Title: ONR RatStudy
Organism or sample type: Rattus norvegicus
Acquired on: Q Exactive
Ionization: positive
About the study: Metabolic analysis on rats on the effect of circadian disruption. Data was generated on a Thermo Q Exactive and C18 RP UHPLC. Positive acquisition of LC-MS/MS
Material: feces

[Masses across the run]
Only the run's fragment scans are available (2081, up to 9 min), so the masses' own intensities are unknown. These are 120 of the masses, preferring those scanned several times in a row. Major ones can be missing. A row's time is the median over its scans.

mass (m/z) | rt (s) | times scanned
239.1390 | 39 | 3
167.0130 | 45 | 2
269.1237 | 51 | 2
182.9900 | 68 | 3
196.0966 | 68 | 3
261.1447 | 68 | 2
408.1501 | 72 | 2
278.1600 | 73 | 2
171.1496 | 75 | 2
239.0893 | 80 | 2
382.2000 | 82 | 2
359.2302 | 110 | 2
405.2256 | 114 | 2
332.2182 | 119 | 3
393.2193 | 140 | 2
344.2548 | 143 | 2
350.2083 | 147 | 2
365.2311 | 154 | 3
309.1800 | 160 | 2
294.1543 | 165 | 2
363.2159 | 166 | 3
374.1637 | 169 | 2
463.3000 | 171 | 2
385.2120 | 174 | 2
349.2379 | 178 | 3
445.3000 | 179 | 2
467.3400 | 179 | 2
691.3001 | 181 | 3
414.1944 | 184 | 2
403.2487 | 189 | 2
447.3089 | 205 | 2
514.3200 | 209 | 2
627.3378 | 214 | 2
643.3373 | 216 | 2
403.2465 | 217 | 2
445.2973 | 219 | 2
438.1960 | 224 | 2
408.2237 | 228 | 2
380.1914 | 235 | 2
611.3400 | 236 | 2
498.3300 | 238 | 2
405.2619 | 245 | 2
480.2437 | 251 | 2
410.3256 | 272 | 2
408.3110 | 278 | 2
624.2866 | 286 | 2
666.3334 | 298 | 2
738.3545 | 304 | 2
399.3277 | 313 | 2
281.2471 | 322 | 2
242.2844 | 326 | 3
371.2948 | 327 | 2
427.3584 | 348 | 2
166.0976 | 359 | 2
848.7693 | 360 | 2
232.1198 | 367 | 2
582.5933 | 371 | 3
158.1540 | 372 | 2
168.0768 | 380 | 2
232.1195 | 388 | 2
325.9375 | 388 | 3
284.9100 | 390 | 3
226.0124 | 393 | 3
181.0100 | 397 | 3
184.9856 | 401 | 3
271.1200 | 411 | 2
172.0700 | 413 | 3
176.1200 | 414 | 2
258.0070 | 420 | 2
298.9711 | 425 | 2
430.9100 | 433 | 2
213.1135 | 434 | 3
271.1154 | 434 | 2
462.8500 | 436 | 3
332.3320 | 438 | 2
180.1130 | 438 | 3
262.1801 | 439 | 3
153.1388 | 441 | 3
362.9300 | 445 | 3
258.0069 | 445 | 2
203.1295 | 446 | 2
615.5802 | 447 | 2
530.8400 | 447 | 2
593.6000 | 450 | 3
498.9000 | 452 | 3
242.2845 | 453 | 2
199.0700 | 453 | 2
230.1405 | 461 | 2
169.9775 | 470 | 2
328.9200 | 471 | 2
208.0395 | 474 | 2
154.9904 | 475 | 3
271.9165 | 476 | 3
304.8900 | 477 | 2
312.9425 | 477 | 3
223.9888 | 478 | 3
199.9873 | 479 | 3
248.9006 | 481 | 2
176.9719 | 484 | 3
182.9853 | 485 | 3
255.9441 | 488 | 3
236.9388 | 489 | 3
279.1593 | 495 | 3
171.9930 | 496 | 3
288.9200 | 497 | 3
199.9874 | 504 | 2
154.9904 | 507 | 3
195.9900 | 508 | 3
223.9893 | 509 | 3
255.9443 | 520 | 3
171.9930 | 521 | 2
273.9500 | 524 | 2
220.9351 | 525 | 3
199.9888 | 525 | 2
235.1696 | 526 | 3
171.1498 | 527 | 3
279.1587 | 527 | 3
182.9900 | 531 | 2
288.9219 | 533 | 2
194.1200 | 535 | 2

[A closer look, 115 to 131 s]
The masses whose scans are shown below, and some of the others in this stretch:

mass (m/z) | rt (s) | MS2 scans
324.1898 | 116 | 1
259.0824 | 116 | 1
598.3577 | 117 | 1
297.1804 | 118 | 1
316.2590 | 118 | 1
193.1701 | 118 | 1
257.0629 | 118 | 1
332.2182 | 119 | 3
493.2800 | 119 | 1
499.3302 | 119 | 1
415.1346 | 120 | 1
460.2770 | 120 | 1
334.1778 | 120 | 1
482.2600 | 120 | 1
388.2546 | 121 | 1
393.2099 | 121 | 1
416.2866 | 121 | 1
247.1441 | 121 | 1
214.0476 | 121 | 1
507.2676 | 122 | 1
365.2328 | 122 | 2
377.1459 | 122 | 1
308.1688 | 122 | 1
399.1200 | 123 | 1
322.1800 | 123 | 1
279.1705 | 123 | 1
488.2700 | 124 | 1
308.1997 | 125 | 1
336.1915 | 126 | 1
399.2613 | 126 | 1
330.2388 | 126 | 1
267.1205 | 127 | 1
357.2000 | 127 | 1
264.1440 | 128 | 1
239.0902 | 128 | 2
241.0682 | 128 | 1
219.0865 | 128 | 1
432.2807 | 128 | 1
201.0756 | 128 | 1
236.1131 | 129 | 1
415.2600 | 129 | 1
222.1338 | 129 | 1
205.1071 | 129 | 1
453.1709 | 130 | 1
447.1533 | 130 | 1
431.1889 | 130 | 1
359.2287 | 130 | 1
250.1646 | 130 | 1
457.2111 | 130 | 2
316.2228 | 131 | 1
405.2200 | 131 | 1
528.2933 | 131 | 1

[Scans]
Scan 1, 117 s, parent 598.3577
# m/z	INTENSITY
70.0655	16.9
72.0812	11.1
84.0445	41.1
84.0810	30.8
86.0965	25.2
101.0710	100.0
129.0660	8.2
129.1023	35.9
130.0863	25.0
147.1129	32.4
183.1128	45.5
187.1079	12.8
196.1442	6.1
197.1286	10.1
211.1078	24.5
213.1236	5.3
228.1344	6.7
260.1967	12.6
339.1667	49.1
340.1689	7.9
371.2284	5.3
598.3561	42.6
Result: C27H48N7O8+; most likely C27H47N7O8 as [M+H]+. No structure assigned. Estimated probability 0.96. Likely class: Polypeptides.
Chance of each structure for C27H47N7O8 [M+H]+:
CC(C)CC(NC(=O)C(CCC(N)=O)NC(=O)C(NC(=O)C1CCC(=O)N1)C(C)C)C(=O)NC(CCCCN)C(=O)O (in silico), p=0.08
CCC(C)C(NC(=O)C(CCC(N)=O)NC(=O)C(NC(=O)C1CCC(=O)N1)C(C)C)C(=O)NC(CCCCN)C(=O)O (in silico), p=0.05
none of these, p=0.87
Peaks:
70.0655 C4H8N+
72.0812 C4H10N+
84.0445 C4H6NO+
84.0810 C5H10N+
86.0965 C5H12N+
101.0710 C4H9N2O+
129.0660 C5H9N2O2+
129.1023 C6H13N2O+
130.0863 C6H12NO2+
147.1129 C6H15N2O2+
183.1128 C9H15N2O2+
187.1079 C8H15N2O3+
196.1442 C10H18N3O+
197.1286 C10H17N2O2+
211.1078 C10H15N2O3+
213.1236 C10H17N2O3+
228.1344 C10H18N3O3+
260.1967 C12H26N3O3+
339.1667 C15H23N4O5+
371.2284 C17H31N4O5+
598.3561 C27H48N7O8+ precursor

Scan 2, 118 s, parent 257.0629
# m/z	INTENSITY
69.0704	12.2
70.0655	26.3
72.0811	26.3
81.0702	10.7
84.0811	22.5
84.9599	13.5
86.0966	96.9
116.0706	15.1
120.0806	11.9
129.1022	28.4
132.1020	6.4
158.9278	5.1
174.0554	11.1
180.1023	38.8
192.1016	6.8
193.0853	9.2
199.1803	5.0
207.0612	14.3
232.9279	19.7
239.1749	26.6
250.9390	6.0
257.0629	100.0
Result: By mass alone: 69.0704 C5H9+. No confident formula. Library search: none.

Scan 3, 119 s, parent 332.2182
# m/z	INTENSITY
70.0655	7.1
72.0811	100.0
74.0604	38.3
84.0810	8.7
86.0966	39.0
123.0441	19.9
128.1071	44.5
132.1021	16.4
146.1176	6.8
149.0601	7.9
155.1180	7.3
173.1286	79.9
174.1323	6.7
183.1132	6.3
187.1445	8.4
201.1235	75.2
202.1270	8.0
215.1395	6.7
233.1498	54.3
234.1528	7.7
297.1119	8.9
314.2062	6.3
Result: C15H30N3O5+; most likely C15H29N3O5 as [M+H]+. No structure assigned. Estimated probability 0.99. Likely class: Polypeptides.
Chance of each structure for C15H29N3O5 [M+H]+:
Val-Thr-Leu, CC(C)CC(NC(=O)C(NC(=O)C(N)C(C)C)C(C)O)C(=O)O, p=0.13
Val-Thr-Ile, CCC(C)C(NC(=O)C(NC(=O)C(N)C(C)C)C(C)O)C(=O)O, p=0.05
none of these, p=0.82
Peaks:
70.0655 C4H8N+
72.0811 C4H10N+
74.0604 C3H8NO+
84.0810 C5H10N+
86.0966 C5H12N+
123.0441 C7H7O2+
128.1071 C7H14NO+
132.1021 C6H14NO2+
146.1176 C7H16NO2+ loss of C8H14N2O3
149.0601 C9H9O2+
155.1180 C8H15N2O+ loss of C7H15NO4
173.1286 C8H17N2O2+ loss of C7H13NO3
183.1132 C9H15N2O2+ loss of C6H15NO3
187.1445 C9H19N2O2+ loss of C6H11NO3
201.1235 C9H17N2O3+ loss of C6H13NO2
215.1395 C10H19N2O3+ loss of C5H11NO2
233.1498 C10H21N2O4+ loss of C5H9NO
314.2062 C15H28N3O4+ loss of H2O

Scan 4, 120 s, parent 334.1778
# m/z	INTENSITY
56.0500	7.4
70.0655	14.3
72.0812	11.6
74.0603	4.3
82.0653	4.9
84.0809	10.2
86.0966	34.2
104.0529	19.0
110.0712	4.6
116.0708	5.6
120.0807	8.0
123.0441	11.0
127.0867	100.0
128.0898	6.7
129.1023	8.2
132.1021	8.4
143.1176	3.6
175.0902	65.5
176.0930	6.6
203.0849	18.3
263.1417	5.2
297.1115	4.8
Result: C14H28N3O4S+; most likely C14H27N3O4S as [M+H]+. No structure assigned. Estimated probability 0.99. Likely class: Carboxylic acids and derivatives.
Chance of each structure for C14H27N3O4S [M+H]+:
Ala-Met-Ile, CCC(C)C(NC(=O)C(CCSC)NC(=O)C(C)N)C(=O)O, p=0.25
none of these, p=0.75
Peaks:
56.0500 C3H6N+
70.0655 C4H8N+
72.0812 C4H10N+
74.0603 C3H8NO+
82.0653 C5H8N+
84.0809 C5H10N+
86.0966 C5H12N+
104.0529 C4H10NS+
110.0712 C5H8N3+
116.0708 C5H10NO2+
120.0807 C8H10N+
123.0441 C7H7O2+
127.0867 C6H11N2O+
129.1023 C6H13N2O+
132.1021 C6H14NO2+
175.0902 C7H15N2OS+ loss of C7H13NO3
203.0849 C8H15N2O2S+ loss of C6H13NO2
263.1417 C11H23N2O3S+ loss of C3H5NO

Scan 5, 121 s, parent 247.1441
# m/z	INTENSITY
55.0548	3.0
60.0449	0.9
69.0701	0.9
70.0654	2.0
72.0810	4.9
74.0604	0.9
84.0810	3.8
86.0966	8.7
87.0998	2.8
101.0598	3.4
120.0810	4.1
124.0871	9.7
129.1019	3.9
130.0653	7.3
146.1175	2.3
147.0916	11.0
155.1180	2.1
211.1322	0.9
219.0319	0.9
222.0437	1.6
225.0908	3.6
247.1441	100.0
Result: Ion formula C14H19N2O2+; adduct and structure open. Estimated probability 0.96.
Peaks:
55.0548 C4H7+ loss of C10H12N2O2
60.0449 C2H6NO+ loss of C12H13NO
69.0701 C5H9+ loss of C9H10N2O2
70.0654 C4H8N+ loss of C10H11NO2
72.0810 C4H10N+ loss of C10H9NO2
74.0604 C3H8NO+ loss of C11H11NO
84.0810 C5H10N+ loss of C9H9NO2
86.0966 C5H12N+ loss of C9H7NO2
101.0598 C5H9O2+ loss of C9H10N2
120.0810 C8H10N+ loss of C6H9NO2
129.1019 C6H13N2O+ loss of C8H6O
130.0653 C9H8N+ loss of C5H11NO2
147.0916 C9H11N2+ loss of C5H8O2
155.1180 C8H15N2O+ loss of C6H4O
247.1441 C14H19N2O2+ precursor

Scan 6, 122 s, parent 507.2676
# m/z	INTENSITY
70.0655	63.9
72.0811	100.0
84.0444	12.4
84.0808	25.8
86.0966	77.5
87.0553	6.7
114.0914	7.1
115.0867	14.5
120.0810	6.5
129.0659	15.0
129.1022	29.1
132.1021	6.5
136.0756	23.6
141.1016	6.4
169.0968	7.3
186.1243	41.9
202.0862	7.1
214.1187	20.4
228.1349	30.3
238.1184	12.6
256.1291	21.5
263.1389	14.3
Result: Ion formula probably C21H39N4O10+. This ion alone may not settle the call. Estimated probability 0.76.
Peaks:
70.0655 C4H8N+
72.0811 C4H10N+
84.0444 C4H6NO+
84.0808 C5H10N+
86.0966 C5H12N+
87.0553 C3H7N2O+
114.0914 C6H12NO+
115.0867 C5H11N2O+
120.0810 C8H10N+
129.0659 C5H9N2O2+
129.1022 C6H13N2O+
132.1021 C6H14NO2+
136.0756 C8H10NO+
141.1016 C7H13N2O+
169.0968 C8H13N2O2+
186.1243 C8H16N3O2+
202.0862 C12H12NO2+
214.1187 C9H16N3O3+
228.1349 C10H18N3O3+
238.1184 C11H16N3O3+
256.1291 C11H18N3O4+
263.1389 C14H19N2O3+

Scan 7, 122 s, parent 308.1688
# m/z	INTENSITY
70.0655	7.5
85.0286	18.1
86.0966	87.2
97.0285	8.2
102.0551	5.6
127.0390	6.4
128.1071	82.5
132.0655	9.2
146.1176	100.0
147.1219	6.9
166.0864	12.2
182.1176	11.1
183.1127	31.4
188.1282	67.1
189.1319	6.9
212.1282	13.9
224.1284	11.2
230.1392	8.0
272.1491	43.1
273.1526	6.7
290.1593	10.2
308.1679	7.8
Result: Ion formula probably C13H26NO7+. Estimated probability 0.67.
Peaks:
70.0655 C4H8N+
85.0286 C4H5O2+
86.0966 C5H12N+
97.0285 C5H5O2+
102.0551 C4H8NO2+
127.0390 C6H7O3+
128.1071 C7H14NO+ loss of C6H12O6
132.0655 C5H10NO3+ loss of C8H16O4
146.1176 C7H16NO2+ loss of C6H10O5
166.0864 C9H12NO2+
182.1176 C10H16NO2+
188.1282 C9H18NO3+ loss of C4H8O4
212.1282 C11H18NO3+
224.1284 C12H18NO3+
230.1392 C11H20NO4+ loss of C2H6O3
272.1491 C13H22NO5+ loss of 2 H2O
290.1593 C13H24NO6+ loss of H2O
308.1679 C13H26NO7+ precursor

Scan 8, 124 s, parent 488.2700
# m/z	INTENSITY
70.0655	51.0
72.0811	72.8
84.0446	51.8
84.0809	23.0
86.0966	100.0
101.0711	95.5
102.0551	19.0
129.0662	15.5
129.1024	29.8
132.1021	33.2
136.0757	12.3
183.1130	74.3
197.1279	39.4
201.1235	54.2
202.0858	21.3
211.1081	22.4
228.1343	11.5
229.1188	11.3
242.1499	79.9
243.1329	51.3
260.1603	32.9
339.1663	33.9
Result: C21H38N5O8+; most likely C21H37N5O8 as [M+H]+. No structure assigned. Estimated probability 0.99.
Peaks:
70.0655 C4H8N+
72.0811 C4H10N+
84.0446 C4H6NO+
84.0809 C5H10N+
86.0966 C5H12N+
101.0711 C4H9N2O+
102.0551 C4H8NO2+
129.0662 C5H9N2O2+
129.1024 C6H13N2O+
132.1021 C6H14NO2+
136.0757 C8H10NO+
183.1130 C9H15N2O2+
197.1279 C10H17N2O2+
201.1235 C9H17N2O3+
202.0858 C12H12NO2+
211.1081 C10H15N2O3+
228.1343 C10H18N3O3+
229.1188 C10H17N2O4+
242.1499 C11H20N3O3+
260.1603 C11H22N3O4+
339.1663 C15H23N4O5+ loss of C6H15NO3

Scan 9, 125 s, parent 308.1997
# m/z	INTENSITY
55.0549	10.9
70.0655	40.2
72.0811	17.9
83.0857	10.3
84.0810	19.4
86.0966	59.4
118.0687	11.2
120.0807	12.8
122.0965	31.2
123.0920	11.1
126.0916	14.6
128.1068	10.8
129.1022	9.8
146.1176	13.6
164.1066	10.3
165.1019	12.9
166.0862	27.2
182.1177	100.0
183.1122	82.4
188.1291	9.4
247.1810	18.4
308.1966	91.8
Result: By mass alone: 122.0965 C8H12N+, 120.0807 C8H10N+, 86.0966 C5H12N+, 84.0810 C5H10N+, 83.0857 C6H11+, 72.0811 C4H10N+, 70.0655 C4H8N+, 55.0549 C4H7+. No confident formula. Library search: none.

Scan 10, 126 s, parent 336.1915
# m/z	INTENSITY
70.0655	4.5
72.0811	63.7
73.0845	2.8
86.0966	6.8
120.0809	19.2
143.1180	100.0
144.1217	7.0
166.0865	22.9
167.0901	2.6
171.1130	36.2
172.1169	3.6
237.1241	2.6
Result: [M+H]+ of C17H25N3O4; a weak lead is Ala-Val-Phe, CC(N)C(=O)NC(C(=O)NC(Cc1ccccc1)C(=O)O)C(C)C or something close to it. Estimated probability 0.53. Likely class: Polypeptides.
Chance of each structure for C17H25N3O4 [M+H]+:
Ala-Val-Phe, CC(N)C(=O)NC(C(=O)NC(Cc1ccccc1)C(=O)O)C(C)C, p=0.25
Val-Ala-Phe, CC(NC(=O)C(N)C(C)C)C(=O)NC(Cc1ccccc1)C(=O)O, p=0.07
none of these, p=0.68
Peaks:
70.0655 C4H8N+
72.0811 C4H10N+
86.0966 C5H12N+
120.0809 C8H10N+
143.1180 C7H15N2O+ loss of C10H11NO3
166.0865 C9H12NO2+ loss of C8H14N2O2
171.1130 C8H15N2O2+ loss of C9H11NO2

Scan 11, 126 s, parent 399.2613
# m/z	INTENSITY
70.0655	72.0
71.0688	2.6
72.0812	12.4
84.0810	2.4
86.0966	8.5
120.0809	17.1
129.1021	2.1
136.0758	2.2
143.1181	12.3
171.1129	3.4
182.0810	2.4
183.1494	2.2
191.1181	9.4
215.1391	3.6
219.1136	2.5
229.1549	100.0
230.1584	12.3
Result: [M+H]+ of C19H34N4O5; a weak lead is CCC(C)C(NC(=O)C1CCCN1C(=O)C(NC(=O)C(C)N)C(C)C)C(=O)O or something close to it. Estimated probability 0.52. Likely class: Polypeptides.
Chance of each structure for C19H34N4O5 [M+H]+:
CCC(C)C(NC(=O)C1CCCN1C(=O)C(NC(=O)C(C)N)C(C)C)C(=O)O, p=0.12
CCC(C)C(NC(=O)C1CCCN1C(=O)C(C)NC(=O)C(N)C(C)C)C(=O)O (in silico), p=0.04
none of these, p=0.84
Peaks:
70.0655 C4H8N+
72.0812 C4H10N+
86.0966 C5H12N+
120.0809 C8H10N+
143.1181 C7H15N2O+
191.1181 C11H15N2O+
229.1549 C11H21N2O3+ loss of C8H14N2O2

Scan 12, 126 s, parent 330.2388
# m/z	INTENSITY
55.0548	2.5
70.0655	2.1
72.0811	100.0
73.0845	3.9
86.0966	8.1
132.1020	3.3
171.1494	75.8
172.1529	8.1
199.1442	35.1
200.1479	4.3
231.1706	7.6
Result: C16H32N3O4+; most likely C16H31N3O4 as [M+H]+. No structure assigned. Estimated probability 0.99.
Chance of each structure for C16H31N3O4 [M+H]+:
Val-Val-Leu, CC(C)CC(NC(=O)C(NC(=O)C(N)C(C)C)C(C)C)C(=O)O, p=0.29
Val-Val-Ile, CCC(C)C(NC(=O)C(NC(=O)C(N)C(C)C)C(C)C)C(=O)O, p=0.18
none of these, p=0.53
Peaks:
72.0811 C4H10N+
86.0966 C5H12N+
171.1494 C9H19N2O+ loss of C7H13NO3
199.1442 C10H19N2O2+ loss of C6H13NO2
231.1706 C11H23N2O3+ loss of C5H9NO

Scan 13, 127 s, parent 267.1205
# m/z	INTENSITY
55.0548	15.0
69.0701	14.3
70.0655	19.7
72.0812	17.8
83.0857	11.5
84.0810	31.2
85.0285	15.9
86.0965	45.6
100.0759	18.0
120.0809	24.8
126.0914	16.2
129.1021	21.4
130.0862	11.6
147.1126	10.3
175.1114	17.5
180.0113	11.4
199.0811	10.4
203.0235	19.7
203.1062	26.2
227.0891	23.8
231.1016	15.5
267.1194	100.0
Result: By mass alone: 147.1126 C6H15N2O2+, 120.0809 C8H10N+, 86.0965 C5H12N+, 85.0285 C4H5O2+, 84.0810 C5H10N+, 83.0857 C6H11+, 72.0812 C4H10N+, 70.0655 C4H8N+, 69.0701 C5H9+, 55.0548 C4H7+. No confident formula. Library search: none.

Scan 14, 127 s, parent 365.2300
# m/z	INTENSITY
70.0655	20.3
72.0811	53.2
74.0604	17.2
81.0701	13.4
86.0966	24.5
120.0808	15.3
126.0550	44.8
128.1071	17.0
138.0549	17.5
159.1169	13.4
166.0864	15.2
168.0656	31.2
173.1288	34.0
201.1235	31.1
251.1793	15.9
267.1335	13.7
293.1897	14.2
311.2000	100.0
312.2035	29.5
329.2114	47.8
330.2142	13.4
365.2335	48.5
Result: Mass differences fit 3 H2O to 311.2000. By mass alone: 159.1169 C12H15+, 120.0808 C8H10N+, 86.0966 C5H12N+, 81.0701 C6H9+, 74.0604 C3H8NO+, 72.0811 C4H10N+, 70.0655 C4H8N+. No confident formula. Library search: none.

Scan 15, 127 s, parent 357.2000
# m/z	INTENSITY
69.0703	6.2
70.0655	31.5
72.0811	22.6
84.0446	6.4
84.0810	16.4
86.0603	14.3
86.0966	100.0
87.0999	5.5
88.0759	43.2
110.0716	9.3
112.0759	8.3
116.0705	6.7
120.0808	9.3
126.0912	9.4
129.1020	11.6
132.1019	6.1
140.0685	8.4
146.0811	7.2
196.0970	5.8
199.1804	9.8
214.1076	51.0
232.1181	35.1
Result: By mass alone: 146.0811 C6H12NO3+, 120.0808 C8H10N+, 116.0705 C5H10NO2+, 88.0759 C4H10NO+, 86.0966 C5H12N+, 86.0603 C4H8NO+, 84.0810 C5H10N+, 84.0446 C4H6NO+, 72.0811 C4H10N+, 70.0655 C4H8N+, 69.0703 C5H9+. Tentative formulas, best first: C17H29N2O6+, score 0.08. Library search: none.

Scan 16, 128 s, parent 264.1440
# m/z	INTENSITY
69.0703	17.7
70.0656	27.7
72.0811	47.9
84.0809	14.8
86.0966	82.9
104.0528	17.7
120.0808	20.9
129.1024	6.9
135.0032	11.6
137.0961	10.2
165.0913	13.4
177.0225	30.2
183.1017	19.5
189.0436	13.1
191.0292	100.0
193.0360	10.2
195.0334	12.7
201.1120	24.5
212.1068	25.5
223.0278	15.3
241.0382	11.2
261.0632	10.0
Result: Mass differences fit C6H12O6 to 84.0809. By mass alone: 86.0966 C5H12N+, 84.0809 C5H10N+, 72.0811 C4H10N+, 70.0656 C4H8N+, 69.0703 C5H9+. No confident formula. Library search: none.

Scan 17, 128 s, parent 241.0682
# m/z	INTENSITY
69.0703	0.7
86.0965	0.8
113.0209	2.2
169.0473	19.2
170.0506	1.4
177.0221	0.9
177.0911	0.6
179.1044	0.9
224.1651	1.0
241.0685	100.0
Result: Ion formula C9H14NaO6+; adduct and structure open. Estimated probability 0.92.
Peaks:
113.0209 C3H6NaO3+ loss of C6H8O3
169.0473 C6H10NaO4+ loss of C3H4O2
241.0685 C9H14NaO6+ precursor

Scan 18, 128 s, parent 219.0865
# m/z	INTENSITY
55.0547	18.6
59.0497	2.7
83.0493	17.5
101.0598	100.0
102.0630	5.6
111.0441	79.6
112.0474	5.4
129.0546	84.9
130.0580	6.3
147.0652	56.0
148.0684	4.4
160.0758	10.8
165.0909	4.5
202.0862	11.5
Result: C9H15O6+; most likely C9H14O6 as [M+H]+. No structure assigned. Estimated probability 0.87.
Peaks:
55.0547 C4H7+ loss of C5H8O6
83.0493 C5H7O+ loss of C4H8O5
101.0598 C5H9O2+ loss of C4H6O4
111.0441 C6H7O2+ loss of C3H8O4
129.0546 C6H9O3+ loss of C3H6O3
147.0652 C6H11O4+ loss of C3H4O2

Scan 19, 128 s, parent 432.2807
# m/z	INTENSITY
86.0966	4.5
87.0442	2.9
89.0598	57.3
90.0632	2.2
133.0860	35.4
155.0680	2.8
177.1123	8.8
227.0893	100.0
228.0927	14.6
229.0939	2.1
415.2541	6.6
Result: Ion formula probably C18H42NO10+. This ion alone may not settle the call.

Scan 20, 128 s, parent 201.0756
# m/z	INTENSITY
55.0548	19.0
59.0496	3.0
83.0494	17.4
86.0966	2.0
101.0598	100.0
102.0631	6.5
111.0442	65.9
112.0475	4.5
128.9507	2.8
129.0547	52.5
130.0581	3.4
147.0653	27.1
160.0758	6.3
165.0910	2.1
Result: Appears at about the same time as scan 18, and the two masses fit one molecule, C9H14O6, as [M+H]+ there and [M+H-H2O]+ here. The ion is then C9H13O5+.
Chance of each structure:
6-oxo-6-prop-2-enoyloxyhexanoic acid, C=CC(=O)OC(=O)CCCCC(=O)O as [M+H]+, p=0.13
6-(2-hydroxypropanoyloxy)-6-oxohexanoic acid, CC(O)C(=O)OC(=O)CCCCC(=O)O as [M+H-H2O]+, p=0.06
none of these, p=0.81
Peaks:
55.0548 C4H7+ loss of C5H6O5
83.0494 C5H7O+ loss of C4H6O4
101.0598 C5H9O2+ loss of C4H4O3
111.0442 C6H7O2+ loss of C3H6O3
129.0547 C6H9O3+ loss of C3H4O2
147.0653 C6H11O4+ loss of C3H2O

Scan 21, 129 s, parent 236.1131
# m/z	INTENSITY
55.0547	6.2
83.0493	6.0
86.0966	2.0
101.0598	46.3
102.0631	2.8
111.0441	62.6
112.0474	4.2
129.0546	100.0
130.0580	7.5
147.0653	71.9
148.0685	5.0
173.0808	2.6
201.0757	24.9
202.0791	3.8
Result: Comes out with scan 18, and the two masses fit one molecule, C9H14O6, as [M+H]+ there and [M+NH4]+ here. The ion is then C9H18NO6+.
Chance of each structure for C9H14O6 [M+NH4]+:
6-(1-carboxyethoxy)-6-oxohexanoic acid, CC(OC(=O)CCCCC(=O)O)C(=O)O (in silico), p=0.11
2,2-dihydroxy-3-methyl-1,4-dioxecane-5,10-dione, CC1OC(=O)CCCCC(=O)OC1(O)O, p=0.10
6-(2-hydroxypropanoyloxy)-6-oxohexanoic acid, CC(O)C(=O)OC(=O)CCCCC(=O)O, p=0.09
2-hydroxy-2-(1-hydroxyethyl)-1,3-dioxonane-4,9-dione, CC(O)C1(O)OC(=O)CCCCC(=O)O1, p=0.08
none of these, p=0.62
Peaks:
55.0547 C4H7+ loss of C5H11NO6
83.0493 C5H7O+ loss of C4H11NO5
101.0598 C5H9O2+ loss of C4H9NO4
111.0441 C6H7O2+
129.0546 C6H9O3+ loss of C3H9NO3
147.0653 C6H11O4+ loss of C3H7NO2
201.0757 C9H13O5+ loss of H2O + NH3

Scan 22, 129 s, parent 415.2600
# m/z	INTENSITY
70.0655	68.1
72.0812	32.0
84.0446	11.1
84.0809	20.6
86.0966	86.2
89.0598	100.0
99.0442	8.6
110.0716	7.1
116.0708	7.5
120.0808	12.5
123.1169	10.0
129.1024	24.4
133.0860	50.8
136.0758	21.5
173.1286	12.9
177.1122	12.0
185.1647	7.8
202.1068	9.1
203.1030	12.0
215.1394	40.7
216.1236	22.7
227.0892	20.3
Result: Ion formula probably C24H35N2O4+. This ion alone may not settle the call. Estimated probability 0.66.
Peaks:
70.0655 C4H8N+
72.0812 C4H10N+
84.0446 C4H6NO+
84.0809 C5H10N+
86.0966 C5H12N+
99.0442 C5H7O2+
116.0708 C5H10NO2+
120.0808 C8H10N+
123.1169 C9H15+
129.1024 C6H13N2O+
136.0758 C8H10NO+
173.1286 C8H17N2O2+
185.1647 C10H21N2O+
202.1068 C9H16NO4+
203.1030 C8H15N2O4+
215.1394 C10H19N2O3+
216.1236 C10H18NO4+ loss of C14H17N

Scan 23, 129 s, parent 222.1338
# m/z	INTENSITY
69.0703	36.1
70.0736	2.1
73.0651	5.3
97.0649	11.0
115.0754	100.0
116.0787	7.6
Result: Ion formula probably C9H20NO5+. Estimated probability 0.82.
Peaks:
69.0703 C5H9+ loss of C4H11NO5
73.0651 C4H9O+ loss of C5H11NO4
97.0649 C6H9O+
115.0754 C6H11O2+ loss of C3H9NO3

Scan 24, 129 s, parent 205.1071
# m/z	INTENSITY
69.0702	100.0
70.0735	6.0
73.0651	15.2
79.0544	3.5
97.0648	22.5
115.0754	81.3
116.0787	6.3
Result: C9H17O5+; most likely C9H16O5 as [M+H]+. No structure assigned. Estimated probability 0.98. Likely class: Hydroxy acids and derivatives.
Chance of each structure for C9H16O5 [M+H]+:
6-ethoxycarbonyloxyhexanoic acid, CCOC(=O)OCCCCCC(=O)O, p=0.25
none of these, p=0.75
Peaks:
69.0702 C5H9+ loss of C4H8O5
73.0651 C4H9O+ loss of C5H8O4
97.0648 C6H9O+ loss of C3H8O4
115.0754 C6H11O2+ loss of C3H6O3

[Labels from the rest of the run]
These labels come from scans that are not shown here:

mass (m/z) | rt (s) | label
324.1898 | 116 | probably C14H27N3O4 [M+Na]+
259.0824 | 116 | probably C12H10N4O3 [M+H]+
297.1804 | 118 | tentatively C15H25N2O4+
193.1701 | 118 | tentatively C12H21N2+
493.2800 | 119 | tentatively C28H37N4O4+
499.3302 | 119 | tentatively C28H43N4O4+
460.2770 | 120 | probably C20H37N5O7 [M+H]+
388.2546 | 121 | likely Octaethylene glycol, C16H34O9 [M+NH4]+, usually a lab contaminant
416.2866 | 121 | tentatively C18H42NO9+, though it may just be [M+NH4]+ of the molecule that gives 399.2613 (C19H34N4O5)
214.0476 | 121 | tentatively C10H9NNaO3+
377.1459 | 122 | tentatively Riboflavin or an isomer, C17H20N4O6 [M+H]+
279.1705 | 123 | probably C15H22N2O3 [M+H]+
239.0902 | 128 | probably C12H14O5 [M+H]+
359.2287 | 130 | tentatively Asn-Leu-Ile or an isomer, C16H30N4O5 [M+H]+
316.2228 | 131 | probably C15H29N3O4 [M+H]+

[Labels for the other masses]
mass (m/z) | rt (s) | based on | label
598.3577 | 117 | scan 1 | probably C27H47N7O8 [M+H]+
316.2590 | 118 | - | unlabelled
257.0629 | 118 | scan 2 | unlabelled
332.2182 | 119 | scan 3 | probably C15H29N3O5 [M+H]+
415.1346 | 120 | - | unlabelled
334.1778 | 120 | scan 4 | probably C14H27N3O4S [M+H]+
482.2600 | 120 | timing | probably [M+Na]+ of the molecule that gives 460.2770 (C20H37N5O7)
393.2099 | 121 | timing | probably [M+Na]+ of the molecule that gives 388.2546 (likely Octaethylene glycol), usually a lab contaminant
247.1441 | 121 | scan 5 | C14H19N2O2+
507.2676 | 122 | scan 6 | tentatively C21H39N4O10+
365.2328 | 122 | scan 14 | unlabelled
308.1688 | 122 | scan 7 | tentatively C13H26NO7+
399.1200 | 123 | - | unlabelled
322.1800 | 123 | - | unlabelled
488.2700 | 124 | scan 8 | probably C21H37N5O8 [M+H]+
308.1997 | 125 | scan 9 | unlabelled
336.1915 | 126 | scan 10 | tentatively Ala-Val-Phe or an isomer, C17H25N3O4 [M+H]+
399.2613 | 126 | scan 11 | tentatively CCC(C)C(NC(=O)C1CCCN1C(=O)C(NC(=O)C(C)N)C(C)C)C(=O)O or an isomer, C19H34N4O5 [M+H]+
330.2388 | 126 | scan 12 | probably C16H31N3O4 [M+H]+
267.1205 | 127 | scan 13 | unlabelled
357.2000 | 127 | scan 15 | unlabelled
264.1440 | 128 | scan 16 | unlabelled
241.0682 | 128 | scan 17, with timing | probably [M+Na]+ of the molecule that gives 219.0865 (C9H14O6)
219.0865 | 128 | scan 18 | probably C9H14O6 [M+H]+
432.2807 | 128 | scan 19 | tentatively C18H42NO10+
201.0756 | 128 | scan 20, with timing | probably [M+H-H2O]+ of the molecule that gives 219.0865 (C9H14O6)
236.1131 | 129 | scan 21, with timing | probably [M+NH4]+ of the molecule that gives 219.0865 (C9H14O6)
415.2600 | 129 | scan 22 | tentatively C24H35N2O4+
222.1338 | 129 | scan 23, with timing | probably [M+NH4]+ of the molecule that gives 205.1071 (C9H16O5)
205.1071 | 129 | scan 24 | probably C9H16O5 [M+H]+
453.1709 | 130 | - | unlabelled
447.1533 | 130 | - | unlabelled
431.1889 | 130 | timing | probably [2M+Na]+ of the molecule that gives 205.1071 (C9H16O5)
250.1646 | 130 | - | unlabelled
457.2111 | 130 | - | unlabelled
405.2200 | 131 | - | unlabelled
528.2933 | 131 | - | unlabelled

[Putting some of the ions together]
- At 120 s, 2 masses probably come from one molecule, C20H37N5O7: 460.2770 [M+H]+ and 482.2600 [M+Na]+.
- At 121 s, 2 masses probably come from one molecule, likely Octaethylene glycol (C16H34O9), usually a lab contaminant: 388.2546 [M+NH4]+ and 393.2099 [M+Na]+.
- At 128 s, 4 masses probably come from one molecule, C9H14O6: 219.0865 [M+H]+, 241.0682 [M+Na]+, 236.1131 [M+NH4]+ and 201.0756 [M+H-H2O]+.
- At 129 s, 3 masses probably come from one molecule, C9H16O5: 205.1071 [M+H]+, 222.1338 [M+NH4]+ and 431.1889 [2M+Na]+.